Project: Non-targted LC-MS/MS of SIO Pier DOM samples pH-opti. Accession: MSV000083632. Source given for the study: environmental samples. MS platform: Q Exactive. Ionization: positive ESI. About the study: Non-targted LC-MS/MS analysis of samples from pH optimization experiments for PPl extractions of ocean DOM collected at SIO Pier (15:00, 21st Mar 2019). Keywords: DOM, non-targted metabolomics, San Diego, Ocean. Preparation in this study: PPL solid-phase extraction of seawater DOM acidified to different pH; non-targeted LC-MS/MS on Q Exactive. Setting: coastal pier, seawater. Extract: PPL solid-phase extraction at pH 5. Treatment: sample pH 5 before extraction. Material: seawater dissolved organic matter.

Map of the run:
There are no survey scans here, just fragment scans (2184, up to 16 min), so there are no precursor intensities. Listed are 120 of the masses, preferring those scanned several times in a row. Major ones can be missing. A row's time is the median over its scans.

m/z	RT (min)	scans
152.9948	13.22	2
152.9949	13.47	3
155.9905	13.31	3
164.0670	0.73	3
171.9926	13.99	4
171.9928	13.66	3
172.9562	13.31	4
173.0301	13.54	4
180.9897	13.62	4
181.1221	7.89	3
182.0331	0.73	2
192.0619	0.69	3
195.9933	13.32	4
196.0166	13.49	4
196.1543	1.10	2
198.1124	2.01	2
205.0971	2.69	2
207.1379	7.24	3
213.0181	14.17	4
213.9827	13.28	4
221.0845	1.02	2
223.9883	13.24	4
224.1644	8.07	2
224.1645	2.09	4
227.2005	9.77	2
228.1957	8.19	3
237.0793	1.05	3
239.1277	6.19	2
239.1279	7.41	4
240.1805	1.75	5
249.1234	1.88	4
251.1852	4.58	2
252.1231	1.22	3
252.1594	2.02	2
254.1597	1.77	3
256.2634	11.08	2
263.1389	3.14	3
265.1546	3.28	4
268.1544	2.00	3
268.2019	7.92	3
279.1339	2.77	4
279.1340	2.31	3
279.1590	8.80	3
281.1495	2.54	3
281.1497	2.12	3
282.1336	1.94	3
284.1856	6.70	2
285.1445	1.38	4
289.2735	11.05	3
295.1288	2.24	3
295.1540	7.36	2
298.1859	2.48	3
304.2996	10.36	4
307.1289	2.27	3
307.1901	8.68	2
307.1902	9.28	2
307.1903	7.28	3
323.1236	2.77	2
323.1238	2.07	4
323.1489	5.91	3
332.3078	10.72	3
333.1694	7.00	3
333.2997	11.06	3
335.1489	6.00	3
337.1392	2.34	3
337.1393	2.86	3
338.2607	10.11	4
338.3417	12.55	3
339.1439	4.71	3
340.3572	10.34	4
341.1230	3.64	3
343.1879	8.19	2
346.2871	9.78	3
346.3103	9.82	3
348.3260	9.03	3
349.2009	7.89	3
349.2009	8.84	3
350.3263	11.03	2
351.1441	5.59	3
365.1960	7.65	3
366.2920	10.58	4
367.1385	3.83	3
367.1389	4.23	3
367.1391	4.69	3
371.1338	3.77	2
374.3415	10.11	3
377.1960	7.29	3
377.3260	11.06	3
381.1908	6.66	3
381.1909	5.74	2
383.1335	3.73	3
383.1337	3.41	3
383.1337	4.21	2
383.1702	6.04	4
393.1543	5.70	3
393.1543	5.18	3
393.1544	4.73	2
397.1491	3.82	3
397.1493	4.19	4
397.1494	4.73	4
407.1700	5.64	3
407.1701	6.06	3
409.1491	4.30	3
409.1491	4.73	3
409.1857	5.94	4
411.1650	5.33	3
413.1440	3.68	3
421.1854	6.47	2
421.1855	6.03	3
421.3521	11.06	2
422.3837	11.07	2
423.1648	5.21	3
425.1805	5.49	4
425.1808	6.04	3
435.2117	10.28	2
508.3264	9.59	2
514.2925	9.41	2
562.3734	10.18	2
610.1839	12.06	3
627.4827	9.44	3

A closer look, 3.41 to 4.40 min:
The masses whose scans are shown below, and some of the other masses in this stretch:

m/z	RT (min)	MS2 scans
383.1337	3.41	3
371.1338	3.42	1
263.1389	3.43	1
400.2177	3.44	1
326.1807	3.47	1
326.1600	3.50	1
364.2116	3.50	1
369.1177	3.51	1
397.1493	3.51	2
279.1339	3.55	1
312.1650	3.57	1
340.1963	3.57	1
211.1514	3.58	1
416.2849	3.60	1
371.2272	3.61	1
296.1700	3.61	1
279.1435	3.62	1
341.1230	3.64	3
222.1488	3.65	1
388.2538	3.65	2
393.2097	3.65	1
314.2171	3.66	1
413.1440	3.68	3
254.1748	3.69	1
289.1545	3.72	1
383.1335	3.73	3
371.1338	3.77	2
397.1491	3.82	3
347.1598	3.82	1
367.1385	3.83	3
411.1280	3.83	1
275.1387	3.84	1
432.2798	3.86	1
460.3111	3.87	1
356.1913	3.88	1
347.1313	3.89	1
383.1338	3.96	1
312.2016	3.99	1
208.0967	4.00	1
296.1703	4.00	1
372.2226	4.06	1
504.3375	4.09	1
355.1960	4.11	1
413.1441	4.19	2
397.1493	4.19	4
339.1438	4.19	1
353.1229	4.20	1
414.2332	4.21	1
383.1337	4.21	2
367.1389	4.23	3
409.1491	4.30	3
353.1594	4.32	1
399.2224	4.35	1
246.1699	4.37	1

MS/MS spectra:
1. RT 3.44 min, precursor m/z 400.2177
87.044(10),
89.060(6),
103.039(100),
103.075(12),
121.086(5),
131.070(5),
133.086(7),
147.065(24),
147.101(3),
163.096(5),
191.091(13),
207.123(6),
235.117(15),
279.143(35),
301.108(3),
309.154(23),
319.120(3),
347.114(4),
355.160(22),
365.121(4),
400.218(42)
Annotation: Ion C16H34NO10+, likely [M+NH4]+ of C16H30O10; structure open. Class: Carboxylic acids and derivatives. This scan alone may not settle the call.
Peak assignments: 87.044 = C4H7O2+; 89.060 = C4H9O2+; 103.039 = C4H7O3+; 103.075 = C5H11O2+; 121.086 = C5H13O3+; 131.070 = C6H11O3+; 133.086 = C6H13O3+; 147.065 = C6H11O4+; 163.096 = C7H15O4+; 191.091 = C8H15O5+; 207.123 = C9H19O5+; 235.117 = C10H19O6+; 279.143 = C12H23O7+; 309.154 = C13H25O8+ (C3H9NO2 lost); 355.160 = C14H27O10+ (C2H7N lost); 400.218 = precursor
Candidates for C16H30O10 [M+NH4]+, with the chance of each: COC(=O)CCOCCOCCOCCOCCOCCOCC(=O)O: 0.11; CCOC(=O)COCCOCCOCCOCCOCCOCC(=O)O (in silico): 0.09; not listed: 0.80

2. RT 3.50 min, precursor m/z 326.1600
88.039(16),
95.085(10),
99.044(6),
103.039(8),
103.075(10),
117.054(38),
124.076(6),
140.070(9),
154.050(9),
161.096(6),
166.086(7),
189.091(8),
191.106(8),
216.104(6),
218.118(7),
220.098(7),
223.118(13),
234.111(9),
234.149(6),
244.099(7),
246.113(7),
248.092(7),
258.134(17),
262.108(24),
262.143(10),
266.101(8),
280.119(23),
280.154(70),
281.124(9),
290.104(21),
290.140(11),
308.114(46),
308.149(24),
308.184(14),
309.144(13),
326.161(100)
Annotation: Ion C16H24NO6+, likely [M+H]+ of C16H23NO6; structure open.
Peak assignments: 88.039 = C3H6NO2+; 95.085 = C7H11+; 99.044 = C5H7O2+; 103.039 = C4H7O3+; 103.075 = C5H11O2+; 117.054 = C5H9O3+; 124.076 = C7H10NO+; 140.070 = C7H10NO2+; 154.050 = C7H8NO3+; 161.096 = C11H13O+; 166.086 = C9H12NO2+; 189.091 = C12H13O2+; 191.106 = C12H15O2+; 218.118 = C13H16NO2+; 223.118 = C9H19O6+; 234.111 = C13H16NO3+ (C3H8O3 lost); 234.149 = C14H20NO2+ (C2H4O4 lost); 246.113 = C14H16NO3+; 248.092 = C13H14NO4+; 258.134 = C12H20NO5+ (C4H4O lost); 262.108 = C14H16NO4+; 262.143 = C15H20NO3+ (CH2O2 + H2O lost); 266.101 = C13H16NO5+ (C3H8O lost); 280.154 = C15H22NO4+ (CH2O2 lost); 308.149 = C16H22NO5+ (H2O lost); 326.161 = precursor

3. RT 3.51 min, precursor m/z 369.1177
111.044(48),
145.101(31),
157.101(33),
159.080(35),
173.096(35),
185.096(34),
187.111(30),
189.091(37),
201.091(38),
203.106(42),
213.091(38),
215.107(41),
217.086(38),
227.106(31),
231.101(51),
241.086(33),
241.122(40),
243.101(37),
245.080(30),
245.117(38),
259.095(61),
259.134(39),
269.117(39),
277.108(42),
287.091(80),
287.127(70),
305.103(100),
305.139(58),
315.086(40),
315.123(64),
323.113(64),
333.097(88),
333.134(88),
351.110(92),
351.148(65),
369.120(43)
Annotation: Tentative composition C17H21O9+.
Peak assignments: 111.044 = C6H7O2+; 145.101 = C11H13+; 157.101 = C12H13+; 159.080 = C11H11O+; 173.096 = C12H13O+; 185.096 = C13H13O+; 187.111 = C13H15O+; 189.091 = C12H13O2+; 201.091 = C13H13O2+; 203.106 = C13H15O2+; 213.091 = C14H13O2+; 215.107 = C14H15O2+; 217.086 = C13H13O3+; 227.106 = C15H15O2+; 231.101 = C14H15O3+; 241.086 = C15H13O3+; 243.101 = C15H15O3+; 245.080 = C14H13O4+; 245.117 = C15H17O3+; 259.095 = C15H15O4+; 287.091 = C16H15O5+; 305.103 = C16H17O6+ (CH2O2 + H2O lost); 315.086 = C17H15O6+ (3 H2O lost); 333.097 = C17H17O7+ (2 H2O lost); 369.120 = precursor

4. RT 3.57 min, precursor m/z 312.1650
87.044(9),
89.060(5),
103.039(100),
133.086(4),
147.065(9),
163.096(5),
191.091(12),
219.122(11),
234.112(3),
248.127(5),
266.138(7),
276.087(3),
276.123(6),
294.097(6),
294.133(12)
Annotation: Tentative composition C12H26NO8+.
Peak assignments: 87.044 = C4H7O2+; 89.060 = C4H9O2+; 103.039 = C4H7O3+; 147.065 = C6H11O4+; 163.096 = C7H15O4+; 191.091 = C8H15O5+; 219.122 = C10H19O5+ (C2H7NO3 lost)

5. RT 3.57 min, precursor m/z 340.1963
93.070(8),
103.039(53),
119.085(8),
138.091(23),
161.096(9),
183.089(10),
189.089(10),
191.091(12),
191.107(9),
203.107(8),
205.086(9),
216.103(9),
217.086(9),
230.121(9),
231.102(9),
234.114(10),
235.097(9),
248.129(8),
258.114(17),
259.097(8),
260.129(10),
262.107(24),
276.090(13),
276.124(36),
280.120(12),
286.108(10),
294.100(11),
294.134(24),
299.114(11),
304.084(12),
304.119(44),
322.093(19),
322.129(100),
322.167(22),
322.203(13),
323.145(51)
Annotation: By mass alone: 138.091 C8H12NO+, 119.085 C9H11+, 103.039 C4H7O3+, 93.070 C7H9+.

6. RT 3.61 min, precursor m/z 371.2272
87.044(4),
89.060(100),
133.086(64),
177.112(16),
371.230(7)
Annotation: Best structure, with high confidence: Octaethylene glycol, OCCOCCOCCOCCOCCOCCOCCOCCO (C16H34O9, [M+H]+). Class: Organooxygen compounds.
Peak assignments: 89.060 = C4H9O2+ (piece *CCOCCO); 133.086 = C6H13O3+ (piece *CCOCCOCCO); 177.112 = C8H17O4+ (piece *CCOCCOCCOCCO); 371.230 = precursor
Candidates for C16H34O9 [M+H]+, with the chance of each: Octaethylene glycol, OCCOCCOCCOCCOCCOCCOCCOCCO: 0.92; not listed: 0.08

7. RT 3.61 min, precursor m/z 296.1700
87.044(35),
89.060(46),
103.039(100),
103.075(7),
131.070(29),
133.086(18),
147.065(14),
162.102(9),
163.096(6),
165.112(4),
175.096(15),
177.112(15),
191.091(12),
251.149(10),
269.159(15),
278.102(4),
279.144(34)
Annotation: [M+NH4]+ of C12H22O7; best candidate, uncertain: 1,4,7,10,13,16-hexaoxacyclooctadecan-2-one, O=C1COCCOCCOCCOCCOCCO1.
Peak assignments: 87.044 = C4H7O2+; 89.060 = C4H9O2+; 103.039 = C4H7O3+; 103.075 = C5H11O2+; 131.070 = C6H11O3+; 133.086 = C6H13O3+; 147.065 = C6H11O4+; 163.096 = C7H15O4+; 175.096 = C8H15O4+; 177.112 = C8H17O4+; 191.091 = C8H15O5+; 251.149 = C11H23O6+ (CH3NO lost); 269.159 = C11H25O7+ (HCN lost); 279.144 = C12H23O7+ (NH3 lost)
Candidates for C12H22O7 [M+NH4]+, with the chance of each: 1,4,7,10,13,16-hexaoxacyclooctadecan-2-one, O=C1COCCOCCOCCOCCOCCO1: 0.66; not listed: 0.34

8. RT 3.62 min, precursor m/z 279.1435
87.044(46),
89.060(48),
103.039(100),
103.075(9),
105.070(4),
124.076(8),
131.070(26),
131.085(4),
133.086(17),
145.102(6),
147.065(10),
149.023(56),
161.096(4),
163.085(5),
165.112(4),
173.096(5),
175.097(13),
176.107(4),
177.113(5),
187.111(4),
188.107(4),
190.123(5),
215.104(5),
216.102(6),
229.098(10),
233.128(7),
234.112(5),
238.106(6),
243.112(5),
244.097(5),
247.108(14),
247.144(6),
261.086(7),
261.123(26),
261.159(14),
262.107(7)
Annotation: Appears at about the same time as scan 7, and the two masses fit one molecule, C12H22O7, as [M+NH4]+ there and [M+H]+ here. Without that clue: Neutral losses: C6H10O4 to 133.086. By mass alone: 147.065 C6H11O4+, 133.086 C6H13O3+, 131.070 C6H11O3+, 124.076 C7H10NO+, 103.075 C5H11O2+, 103.039 C4H7O3+, 89.060 C4H9O2+, 87.044 C4H7O2+.

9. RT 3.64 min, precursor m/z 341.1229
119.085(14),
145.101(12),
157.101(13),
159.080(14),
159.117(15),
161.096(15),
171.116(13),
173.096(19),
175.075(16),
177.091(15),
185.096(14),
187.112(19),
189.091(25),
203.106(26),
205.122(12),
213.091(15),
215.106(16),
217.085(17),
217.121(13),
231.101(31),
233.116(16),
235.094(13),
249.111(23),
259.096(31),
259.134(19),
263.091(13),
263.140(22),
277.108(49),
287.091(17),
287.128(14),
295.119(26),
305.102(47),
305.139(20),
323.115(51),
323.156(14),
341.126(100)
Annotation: Neutral losses: 2 H2O to 305.102, 3 H2O to 287.091, CH2O2 + H2O to 277.108. By mass alone: 145.101 C11H13+, 119.085 C9H11+.

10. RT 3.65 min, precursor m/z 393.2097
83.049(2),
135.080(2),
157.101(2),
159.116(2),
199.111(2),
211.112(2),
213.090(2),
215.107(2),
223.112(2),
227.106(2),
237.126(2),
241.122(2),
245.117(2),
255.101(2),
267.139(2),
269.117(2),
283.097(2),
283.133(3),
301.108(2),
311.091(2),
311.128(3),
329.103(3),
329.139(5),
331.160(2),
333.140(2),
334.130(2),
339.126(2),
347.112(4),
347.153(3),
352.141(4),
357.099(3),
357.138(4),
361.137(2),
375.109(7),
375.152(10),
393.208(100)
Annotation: Appears at about the same time as scan 6, and the two masses fit one molecule, C16H34O9, as [M+H]+ there and [M+Na]+ here. So this ion is probably C16H34NaO9+.

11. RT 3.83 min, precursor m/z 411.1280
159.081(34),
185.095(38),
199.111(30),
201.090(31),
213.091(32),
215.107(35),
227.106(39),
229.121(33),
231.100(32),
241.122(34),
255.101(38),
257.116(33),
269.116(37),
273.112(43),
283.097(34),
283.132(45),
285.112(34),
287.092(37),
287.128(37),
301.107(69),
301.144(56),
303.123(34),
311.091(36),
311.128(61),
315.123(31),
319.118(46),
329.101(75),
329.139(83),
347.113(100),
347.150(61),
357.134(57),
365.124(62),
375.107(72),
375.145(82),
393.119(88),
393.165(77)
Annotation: Tentative composition C19H23O10+.
Peak assignments: 159.081 = C11H11O+; 185.095 = C13H13O+; 199.111 = C14H15O+; 201.090 = C13H13O2+; 213.091 = C14H13O2+; 215.107 = C14H15O2+; 227.106 = C15H15O2+; 229.121 = C15H17O2+; 241.122 = C16H17O2+; 255.101 = C16H15O3+; 257.116 = C16H17O3+; 269.116 = C17H17O3+; 273.112 = C16H17O4+; 283.097 = C17H15O4+; 285.112 = C17H17O4+; 287.092 = C16H15O5+; 287.128 = C17H19O4+; 301.107 = C17H17O5+; 303.123 = C17H19O5+; 311.091 = C18H15O5+; 315.123 = C18H19O5+ (CH4O5 lost); 319.118 = C17H19O6+ (C2H4O4 lost); 329.101 = C18H17O6+; 347.113 = C18H19O7+ (CH2O2 + H2O lost); 365.124 = C18H21O8+ (CH2O2 lost); 375.107 = C19H19O8+ (2 H2O lost)

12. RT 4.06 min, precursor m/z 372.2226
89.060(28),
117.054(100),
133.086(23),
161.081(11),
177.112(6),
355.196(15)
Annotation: Likely COC(=O)COCCOCCOCCOCCOCCOCCO (C15H30O9, [M+NH4]+). Class: Carboxylic acids and derivatives.
Peak assignments: 89.060 = C4H9O2+ (piece *CCOCCO); 117.054 = C5H9O3+; 133.086 = C6H13O3+ (piece *CCOCCOCCO); 161.081 = C7H13O4+; 177.112 = C8H17O4+ (piece *CCOCCOCCOCCO); 355.196 = C15H31O9+ (NH3 lost)
Candidates for C15H30O9 [M+NH4]+, with the chance of each: COC(=O)COCCOCCOCCOCCOCCOCCO: 0.73; O=C(O)CCOCCOCCOCCOCCOCCOCCO: 0.05; not listed: 0.22

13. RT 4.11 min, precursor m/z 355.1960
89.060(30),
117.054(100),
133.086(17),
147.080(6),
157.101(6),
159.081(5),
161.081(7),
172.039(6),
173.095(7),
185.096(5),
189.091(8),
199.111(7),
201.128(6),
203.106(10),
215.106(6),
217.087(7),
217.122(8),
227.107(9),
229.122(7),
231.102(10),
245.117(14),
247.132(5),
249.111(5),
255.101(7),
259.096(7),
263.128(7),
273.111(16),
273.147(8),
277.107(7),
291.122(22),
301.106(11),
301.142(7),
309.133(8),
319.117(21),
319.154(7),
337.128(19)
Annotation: Comes out with scan 12, and together they fit one molecule, C15H30O9, as [M+NH4]+ there and [M+H]+ here. [M+H]+ of C15H30O9; best candidate, uncertain: COC(=O)COCCOCCOCCOCCOCCOCCO. This scan alone may not settle the call.
Peak assignments: 89.060 = C4H9O2+; 117.054 = C5H9O3+; 133.086 = C6H13O3+; 147.080 = C10H11O+; 157.101 = C12H13+; 159.081 = C11H11O+; 161.081 = C7H13O4+; 173.095 = C12H13O+; 185.096 = C13H13O+; 189.091 = C12H13O2+
Candidates for C15H30O9 [M+H]+, with the chance of each: COC(=O)COCCOCCOCCOCCOCCOCCO: 0.56; not listed: 0.44

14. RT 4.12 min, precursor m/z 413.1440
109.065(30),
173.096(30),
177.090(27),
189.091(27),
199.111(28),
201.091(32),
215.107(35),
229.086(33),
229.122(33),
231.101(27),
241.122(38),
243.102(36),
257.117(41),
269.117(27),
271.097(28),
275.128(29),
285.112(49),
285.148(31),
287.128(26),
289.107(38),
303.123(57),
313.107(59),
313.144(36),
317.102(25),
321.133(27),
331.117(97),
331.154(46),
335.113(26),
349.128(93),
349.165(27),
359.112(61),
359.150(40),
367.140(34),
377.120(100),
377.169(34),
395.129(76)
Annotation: Ion C19H25O10+, likely [M+H]+ of C19H24O10; structure open.
Peak assignments: 109.065 = C7H9O+; 173.096 = C12H13O+; 177.090 = C11H13O2+; 189.091 = C12H13O2+; 199.111 = C14H15O+; 201.091 = C13H13O2+; 215.107 = C14H15O2+; 229.086 = C14H13O3+; 229.122 = C15H17O2+; 231.101 = C14H15O3+; 241.122 = C16H17O2+; 243.102 = C15H15O3+; 257.117 = C16H17O3+; 269.117 = C17H17O3+; 271.097 = C16H15O4+; 275.128 = C16H19O4+; 285.112 = C17H17O4+; 287.128 = C17H19O4+; 289.107 = C16H17O5+; 303.123 = C17H19O5+; 313.107 = C18H17O5+; 317.102 = C17H17O6+; 321.133 = C17H21O6+ (C2H4O4 lost); 331.117 = C18H19O6+; 335.113 = C17H19O7+ (C2H6O3 lost); 349.128 = C18H21O7+ (CH2O2 + H2O lost); 359.112 = C19H19O7+ (3 H2O lost)

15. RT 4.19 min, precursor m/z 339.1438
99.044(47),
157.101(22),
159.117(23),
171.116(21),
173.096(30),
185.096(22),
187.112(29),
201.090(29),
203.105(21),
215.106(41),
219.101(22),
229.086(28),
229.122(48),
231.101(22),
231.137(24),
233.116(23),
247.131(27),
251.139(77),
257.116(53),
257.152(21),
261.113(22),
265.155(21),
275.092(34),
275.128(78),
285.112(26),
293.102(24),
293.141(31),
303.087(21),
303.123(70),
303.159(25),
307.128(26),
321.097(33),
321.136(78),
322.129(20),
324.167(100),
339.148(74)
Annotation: Ion C17H23O7+, likely [M+H]+ of C17H22O7; structure open.
Peak assignments: 99.044 = C5H7O2+; 157.101 = C12H13+; 159.117 = C12H15+; 171.116 = C13H15+; 173.096 = C12H13O+; 185.096 = C13H13O+; 187.112 = C13H15O+; 201.090 = C13H13O2+; 215.106 = C14H15O2+; 219.101 = C13H15O3+; 229.086 = C14H13O3+; 229.122 = C15H17O2+; 231.101 = C14H15O3+; 231.137 = C15H19O2+; 257.116 = C16H17O3+; 275.092 = C15H15O5+; 275.128 = C16H19O4+ (CH2O2 + H2O lost); 285.112 = C17H17O4+ (3 H2O lost); 293.102 = C15H17O6+ (C2H6O lost); 303.123 = C17H19O5+ (2 H2O lost)

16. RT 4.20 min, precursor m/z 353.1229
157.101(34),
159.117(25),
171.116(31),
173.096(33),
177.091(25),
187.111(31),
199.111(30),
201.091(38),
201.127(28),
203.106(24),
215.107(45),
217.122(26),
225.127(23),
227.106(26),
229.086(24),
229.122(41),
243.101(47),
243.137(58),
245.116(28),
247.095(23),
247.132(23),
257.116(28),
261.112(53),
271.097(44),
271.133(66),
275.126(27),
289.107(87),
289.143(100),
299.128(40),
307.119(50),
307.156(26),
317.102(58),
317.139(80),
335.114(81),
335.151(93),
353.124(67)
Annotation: Composition C17H21O8+; not identified further.
Peak assignments: 157.101 = C12H13+; 159.117 = C12H15+; 171.116 = C13H15+; 173.096 = C12H13O+; 177.091 = C11H13O2+; 187.111 = C13H15O+; 199.111 = C14H15O+; 201.091 = C13H13O2+; 201.127 = C14H17O+; 203.106 = C13H15O2+; 215.107 = C14H15O2+; 217.122 = C14H17O2+; 227.106 = C15H15O2+; 229.086 = C14H13O3+; 229.122 = C15H17O2+; 243.101 = C15H15O3+; 245.116 = C15H17O3+; 247.132 = C15H19O3+; 261.112 = C15H17O4+ (C2H4O4 lost); 271.097 = C16H15O4+; 289.107 = C16H17O5+ (CH2O2 + H2O lost); 317.102 = C17H17O6+ (2 H2O lost); 353.124 = precursor

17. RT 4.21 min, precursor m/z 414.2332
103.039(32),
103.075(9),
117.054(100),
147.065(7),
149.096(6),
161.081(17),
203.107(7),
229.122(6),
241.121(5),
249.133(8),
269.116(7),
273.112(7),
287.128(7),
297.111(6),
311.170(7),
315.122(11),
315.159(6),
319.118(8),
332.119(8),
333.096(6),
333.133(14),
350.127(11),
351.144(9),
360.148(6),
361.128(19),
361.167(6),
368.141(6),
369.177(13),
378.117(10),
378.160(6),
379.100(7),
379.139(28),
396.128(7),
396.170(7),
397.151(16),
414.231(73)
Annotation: Tentatively COC(=O)CCOCCOCCOCCOCCOCCOCC(=O)OC or a related isomer (C17H32O10, [M+NH4]+). Class: Carboxylic acids and derivatives.
Peak assignments: 103.039 = C4H7O3+; 103.075 = C5H11O2+; 117.054 = C5H9O3+; 147.065 = C6H11O4+; 149.096 = C10H13O+; 161.081 = C7H13O4+; 203.107 = C13H15O2+; 249.133 = C11H21O6+; 311.170 = C13H27O8+; 414.231 = precursor
Candidates for C17H32O10 [M+NH4]+, with the chance of each: COC(=O)CCOCCOCCOCCOCCOCCOCC(=O)OC: 0.27; COC(=O)CCOCCOCCOCCOCCOCCOCCC(=O)O: 0.05; not listed: 0.68

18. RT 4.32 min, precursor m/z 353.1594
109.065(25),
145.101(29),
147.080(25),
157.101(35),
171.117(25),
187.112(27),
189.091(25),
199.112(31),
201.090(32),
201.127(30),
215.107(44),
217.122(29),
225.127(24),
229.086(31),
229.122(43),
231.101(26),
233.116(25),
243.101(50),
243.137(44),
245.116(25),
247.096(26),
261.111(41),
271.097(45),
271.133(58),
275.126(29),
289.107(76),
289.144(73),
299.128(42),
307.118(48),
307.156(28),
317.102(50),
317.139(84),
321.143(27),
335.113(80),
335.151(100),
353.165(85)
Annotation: Neutral losses: 2 H2O to 317.139, C2H6O to 307.118, 3 H2O to 299.128, CH2O2 + H2O to 289.144. By mass alone: 171.117 C13H15+, 157.101 C12H13+, 145.101 C11H13+, 109.065 C7H9O+.

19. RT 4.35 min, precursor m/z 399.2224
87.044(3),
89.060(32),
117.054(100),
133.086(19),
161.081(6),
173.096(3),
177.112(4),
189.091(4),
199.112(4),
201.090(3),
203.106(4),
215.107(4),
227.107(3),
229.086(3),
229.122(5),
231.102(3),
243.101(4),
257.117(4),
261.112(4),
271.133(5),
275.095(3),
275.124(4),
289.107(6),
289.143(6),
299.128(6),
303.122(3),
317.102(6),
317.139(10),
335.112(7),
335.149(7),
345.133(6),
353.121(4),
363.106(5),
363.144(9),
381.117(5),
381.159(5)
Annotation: Tentatively COC(=O)COCCOCCOCCOCCOCCOCCOCCO or a related isomer (C17H34O10, [M+H]+).
Peak assignments: 89.060 = C4H9O2+; 117.054 = C5H9O3+; 133.086 = C6H13O3+; 161.081 = C7H13O4+; 215.107 = C14H15O2+
Candidates for C17H34O10 [M+H]+, with the chance of each: COC(=O)COCCOCCOCCOCCOCCOCCOCCO: 0.35; O=C(O)CCOCCOCCOCCOCCOCCOCCOCCO: 0.05; not listed: 0.60

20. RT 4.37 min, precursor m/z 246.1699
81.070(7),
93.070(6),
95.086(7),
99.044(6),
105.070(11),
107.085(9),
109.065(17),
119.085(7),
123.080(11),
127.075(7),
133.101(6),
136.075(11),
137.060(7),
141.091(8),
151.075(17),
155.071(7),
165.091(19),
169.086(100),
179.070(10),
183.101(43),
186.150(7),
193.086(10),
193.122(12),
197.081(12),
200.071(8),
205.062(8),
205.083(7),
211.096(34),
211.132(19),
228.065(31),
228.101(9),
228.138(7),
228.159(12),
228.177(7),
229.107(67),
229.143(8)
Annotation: Ion C12H24NO4+, likely [M+NH4]+ of C12H20O4; structure open.
Peak assignments: 81.070 = C6H9+; 93.070 = C7H9+; 95.086 = C7H11+; 99.044 = C5H7O2+; 105.070 = C8H9+; 107.085 = C8H11+; 109.065 = C7H9O+; 119.085 = C9H11+; 123.080 = C8H11O+; 127.075 = C7H11O2+; 133.101 = C10H13+; 141.091 = C8H13O2+; 151.075 = C9H11O2+; 165.091 = C10H13O2+; 169.086 = C9H13O3+; 183.101 = C10H15O3+; 193.122 = C12H17O2+ (2 H2O + NH3 lost); 211.132 = C12H19O3+ (H2O + NH3 lost); 228.159 = C12H22NO3+ (H2O lost); 229.143 = C12H21O4+ (NH3 lost)

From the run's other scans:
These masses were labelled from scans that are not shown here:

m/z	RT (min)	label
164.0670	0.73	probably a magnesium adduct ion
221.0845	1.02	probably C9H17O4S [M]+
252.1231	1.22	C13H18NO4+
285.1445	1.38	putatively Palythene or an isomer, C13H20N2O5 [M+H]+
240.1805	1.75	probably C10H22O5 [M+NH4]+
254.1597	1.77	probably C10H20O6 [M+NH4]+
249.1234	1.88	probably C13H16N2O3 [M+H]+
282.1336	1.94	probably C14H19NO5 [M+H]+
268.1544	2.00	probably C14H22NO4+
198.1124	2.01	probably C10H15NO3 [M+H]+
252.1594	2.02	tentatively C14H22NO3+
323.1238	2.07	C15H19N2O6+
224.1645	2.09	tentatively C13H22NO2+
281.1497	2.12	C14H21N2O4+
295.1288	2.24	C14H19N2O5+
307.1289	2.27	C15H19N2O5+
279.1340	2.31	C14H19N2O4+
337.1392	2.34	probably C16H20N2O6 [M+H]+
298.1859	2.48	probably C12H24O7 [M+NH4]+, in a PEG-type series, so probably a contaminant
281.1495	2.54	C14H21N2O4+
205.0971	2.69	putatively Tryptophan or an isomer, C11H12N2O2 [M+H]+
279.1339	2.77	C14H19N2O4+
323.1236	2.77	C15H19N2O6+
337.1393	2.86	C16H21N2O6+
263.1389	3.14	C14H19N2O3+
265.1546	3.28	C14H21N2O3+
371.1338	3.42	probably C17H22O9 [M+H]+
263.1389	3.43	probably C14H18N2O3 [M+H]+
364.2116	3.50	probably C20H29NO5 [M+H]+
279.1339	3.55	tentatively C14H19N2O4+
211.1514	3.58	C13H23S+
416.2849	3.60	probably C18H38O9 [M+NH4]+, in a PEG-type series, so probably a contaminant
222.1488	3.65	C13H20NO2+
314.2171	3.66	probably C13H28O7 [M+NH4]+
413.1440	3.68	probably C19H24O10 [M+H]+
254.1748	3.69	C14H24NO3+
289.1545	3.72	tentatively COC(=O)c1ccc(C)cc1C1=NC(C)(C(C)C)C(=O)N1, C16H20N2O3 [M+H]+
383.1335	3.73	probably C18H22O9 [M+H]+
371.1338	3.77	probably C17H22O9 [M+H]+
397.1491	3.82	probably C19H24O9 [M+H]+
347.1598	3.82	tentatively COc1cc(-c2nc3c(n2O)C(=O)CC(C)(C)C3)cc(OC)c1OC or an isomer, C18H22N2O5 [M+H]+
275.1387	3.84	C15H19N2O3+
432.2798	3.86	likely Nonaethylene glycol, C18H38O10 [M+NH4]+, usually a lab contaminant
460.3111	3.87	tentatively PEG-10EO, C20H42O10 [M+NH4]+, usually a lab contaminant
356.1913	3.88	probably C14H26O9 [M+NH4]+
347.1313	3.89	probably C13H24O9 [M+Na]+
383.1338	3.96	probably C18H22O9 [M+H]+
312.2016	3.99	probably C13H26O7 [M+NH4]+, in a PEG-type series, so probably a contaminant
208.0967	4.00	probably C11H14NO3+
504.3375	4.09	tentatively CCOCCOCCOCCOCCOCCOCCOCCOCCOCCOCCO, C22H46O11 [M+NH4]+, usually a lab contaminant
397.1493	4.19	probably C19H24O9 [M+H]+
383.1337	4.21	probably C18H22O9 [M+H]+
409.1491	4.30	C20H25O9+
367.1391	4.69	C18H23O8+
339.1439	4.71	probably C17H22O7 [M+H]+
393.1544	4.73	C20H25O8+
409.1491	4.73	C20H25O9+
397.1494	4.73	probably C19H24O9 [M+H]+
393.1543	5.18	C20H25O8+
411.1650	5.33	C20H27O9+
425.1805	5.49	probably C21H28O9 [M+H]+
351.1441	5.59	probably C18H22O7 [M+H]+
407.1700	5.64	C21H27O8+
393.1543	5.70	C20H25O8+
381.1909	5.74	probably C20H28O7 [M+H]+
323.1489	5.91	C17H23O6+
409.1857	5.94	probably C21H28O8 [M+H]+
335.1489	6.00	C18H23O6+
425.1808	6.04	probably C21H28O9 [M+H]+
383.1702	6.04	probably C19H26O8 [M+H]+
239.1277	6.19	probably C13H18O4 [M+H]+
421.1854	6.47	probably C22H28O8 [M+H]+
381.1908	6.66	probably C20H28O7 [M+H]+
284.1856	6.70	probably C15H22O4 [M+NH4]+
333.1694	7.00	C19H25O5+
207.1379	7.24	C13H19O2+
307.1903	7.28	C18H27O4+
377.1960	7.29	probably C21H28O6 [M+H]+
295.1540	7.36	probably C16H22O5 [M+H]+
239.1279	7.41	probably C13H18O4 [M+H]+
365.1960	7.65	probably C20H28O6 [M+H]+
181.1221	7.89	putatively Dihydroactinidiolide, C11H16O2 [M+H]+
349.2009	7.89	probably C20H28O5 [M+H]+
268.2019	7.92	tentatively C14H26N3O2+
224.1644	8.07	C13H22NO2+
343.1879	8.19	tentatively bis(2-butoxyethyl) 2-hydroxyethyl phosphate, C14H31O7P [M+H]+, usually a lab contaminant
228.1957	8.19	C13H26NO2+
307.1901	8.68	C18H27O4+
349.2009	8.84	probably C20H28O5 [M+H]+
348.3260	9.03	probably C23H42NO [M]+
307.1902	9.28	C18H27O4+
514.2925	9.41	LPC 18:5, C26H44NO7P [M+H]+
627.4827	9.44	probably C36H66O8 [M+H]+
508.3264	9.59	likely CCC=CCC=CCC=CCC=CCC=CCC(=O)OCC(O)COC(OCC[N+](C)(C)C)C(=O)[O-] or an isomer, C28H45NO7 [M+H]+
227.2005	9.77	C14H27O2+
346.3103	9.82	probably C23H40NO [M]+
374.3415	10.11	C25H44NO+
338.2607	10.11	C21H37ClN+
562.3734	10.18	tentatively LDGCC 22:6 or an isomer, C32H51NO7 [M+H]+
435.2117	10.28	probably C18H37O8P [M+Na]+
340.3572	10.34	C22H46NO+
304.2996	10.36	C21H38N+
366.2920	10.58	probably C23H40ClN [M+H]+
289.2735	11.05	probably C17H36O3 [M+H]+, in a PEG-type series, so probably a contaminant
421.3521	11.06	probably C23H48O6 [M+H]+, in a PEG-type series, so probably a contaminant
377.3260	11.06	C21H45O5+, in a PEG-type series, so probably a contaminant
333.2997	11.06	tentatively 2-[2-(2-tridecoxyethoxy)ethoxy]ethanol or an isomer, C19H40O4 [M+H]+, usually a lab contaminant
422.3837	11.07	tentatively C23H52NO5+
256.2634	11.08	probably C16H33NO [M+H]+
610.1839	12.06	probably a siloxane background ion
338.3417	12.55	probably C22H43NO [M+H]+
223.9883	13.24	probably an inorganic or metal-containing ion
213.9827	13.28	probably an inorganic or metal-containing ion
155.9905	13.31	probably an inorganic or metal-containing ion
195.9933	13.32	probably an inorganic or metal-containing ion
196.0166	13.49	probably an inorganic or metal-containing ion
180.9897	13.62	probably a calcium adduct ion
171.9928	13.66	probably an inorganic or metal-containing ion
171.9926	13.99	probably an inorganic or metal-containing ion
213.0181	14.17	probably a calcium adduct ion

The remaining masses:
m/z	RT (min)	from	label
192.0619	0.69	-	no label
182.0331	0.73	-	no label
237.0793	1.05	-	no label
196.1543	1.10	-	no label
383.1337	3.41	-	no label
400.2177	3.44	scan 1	probably C16H30O10 [M+NH4]+
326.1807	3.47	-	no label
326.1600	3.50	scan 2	probably C16H23NO6 [M+H]+
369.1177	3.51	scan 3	tentatively C17H21O9+
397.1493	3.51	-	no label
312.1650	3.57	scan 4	tentatively C12H26NO8+
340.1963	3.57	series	likely an ethoxylated polymer, in a series 44.026 Da apart in neutral mass
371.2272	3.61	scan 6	Octaethylene glycol, C16H34O9 [M+H]+, usually a lab contaminant
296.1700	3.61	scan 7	tentatively 1,4,7,10,13,16-hexaoxacyclooctadecan-2-one, C12H22O7 [M+NH4]+, usually a lab contaminant
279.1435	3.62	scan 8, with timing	probably [M+H]+ of the molecule that gives 296.1700 (tentatively 1,4,7,10,13,16-hexaoxacyclooctadecan-2-one), usually a lab contaminant
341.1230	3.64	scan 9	no label
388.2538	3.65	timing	probably [M+NH4]+ of the molecule that gives 371.2272 (Octaethylene glycol), usually a lab contaminant
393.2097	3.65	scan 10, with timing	probably [M+Na]+ of the molecule that gives 371.2272 (Octaethylene glycol), usually a lab contaminant
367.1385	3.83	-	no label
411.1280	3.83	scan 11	tentatively C19H23O10+
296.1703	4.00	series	likely an ethoxylated polymer, in a series 44.026 Da apart in neutral mass
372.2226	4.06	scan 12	likely COC(=O)COCCOCCOCCOCCOCCOCCO, C15H30O9 [M+NH4]+, usually a lab contaminant
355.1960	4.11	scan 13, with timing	probably [M+H]+ of the molecule that gives 372.2226 (likely COC(=O)COCCOCCOCCOCCOCCOCCO), usually a lab contaminant
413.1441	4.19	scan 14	probably C19H24O10 [M+H]+
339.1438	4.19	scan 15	probably C17H22O7 [M+H]+
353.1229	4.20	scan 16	C17H21O8+
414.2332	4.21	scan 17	tentatively COC(=O)CCOCCOCCOCCOCCOCCOCC(=O)OC or an isomer, C17H32O10 [M+NH4]+, usually a lab contaminant
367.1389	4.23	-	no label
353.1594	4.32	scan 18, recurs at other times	no label (perhaps background, or a peak's tail)
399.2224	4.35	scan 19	tentatively COC(=O)COCCOCCOCCOCCOCCOCCOCCO or an isomer, C17H34O10 [M+H]+, usually a lab contaminant
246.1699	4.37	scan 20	probably C12H20O4 [M+NH4]+
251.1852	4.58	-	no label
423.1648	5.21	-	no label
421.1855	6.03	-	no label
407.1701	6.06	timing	probably [M+H-H2O]+ of the molecule that gives 425.1808 (C21H28O9)
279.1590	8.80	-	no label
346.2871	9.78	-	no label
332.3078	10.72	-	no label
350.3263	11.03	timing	probably [M+NH4]+ of the molecule that gives 333.2997 (tentatively 2-[2-(2-tridecoxyethoxy)ethoxy]ethanol or an isomer), usually a lab contaminant
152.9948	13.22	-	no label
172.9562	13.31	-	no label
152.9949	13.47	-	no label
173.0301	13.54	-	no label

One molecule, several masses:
- At 3.61 min, 3 masses probably come from one molecule, Octaethylene glycol (C16H34O9), usually a lab contaminant: 371.2272 [M+H]+, 393.2097 [M+Na]+ and 388.2538 [M+NH4]+.
- At 3.61 min, 2 masses probably come from one molecule, tentatively 1,4,7,10,13,16-hexaoxacyclooctadecan-2-one (C12H22O7), usually a lab contaminant: 296.1700 [M+NH4]+ and 279.1435 [M+H]+.
- At 4.06 min, 2 masses probably come from one molecule, likely COC(=O)COCCOCCOCCOCCOCCOCCO (C15H30O9), usually a lab contaminant: 372.2226 [M+NH4]+ and 355.1960 [M+H]+.
- At 6.04 min, 2 masses probably come from one molecule, C21H28O9: 425.1808 [M+H]+ and 407.1701 [M+H-H2O]+.
- At 11.06 min, 2 masses probably come from one molecule, tentatively 2-[2-(2-tridecoxyethoxy)ethoxy]ethanol or an isomer (C19H40O4), usually a lab contaminant: 333.2997 [M+H]+ and 350.3263 [M+NH4]+.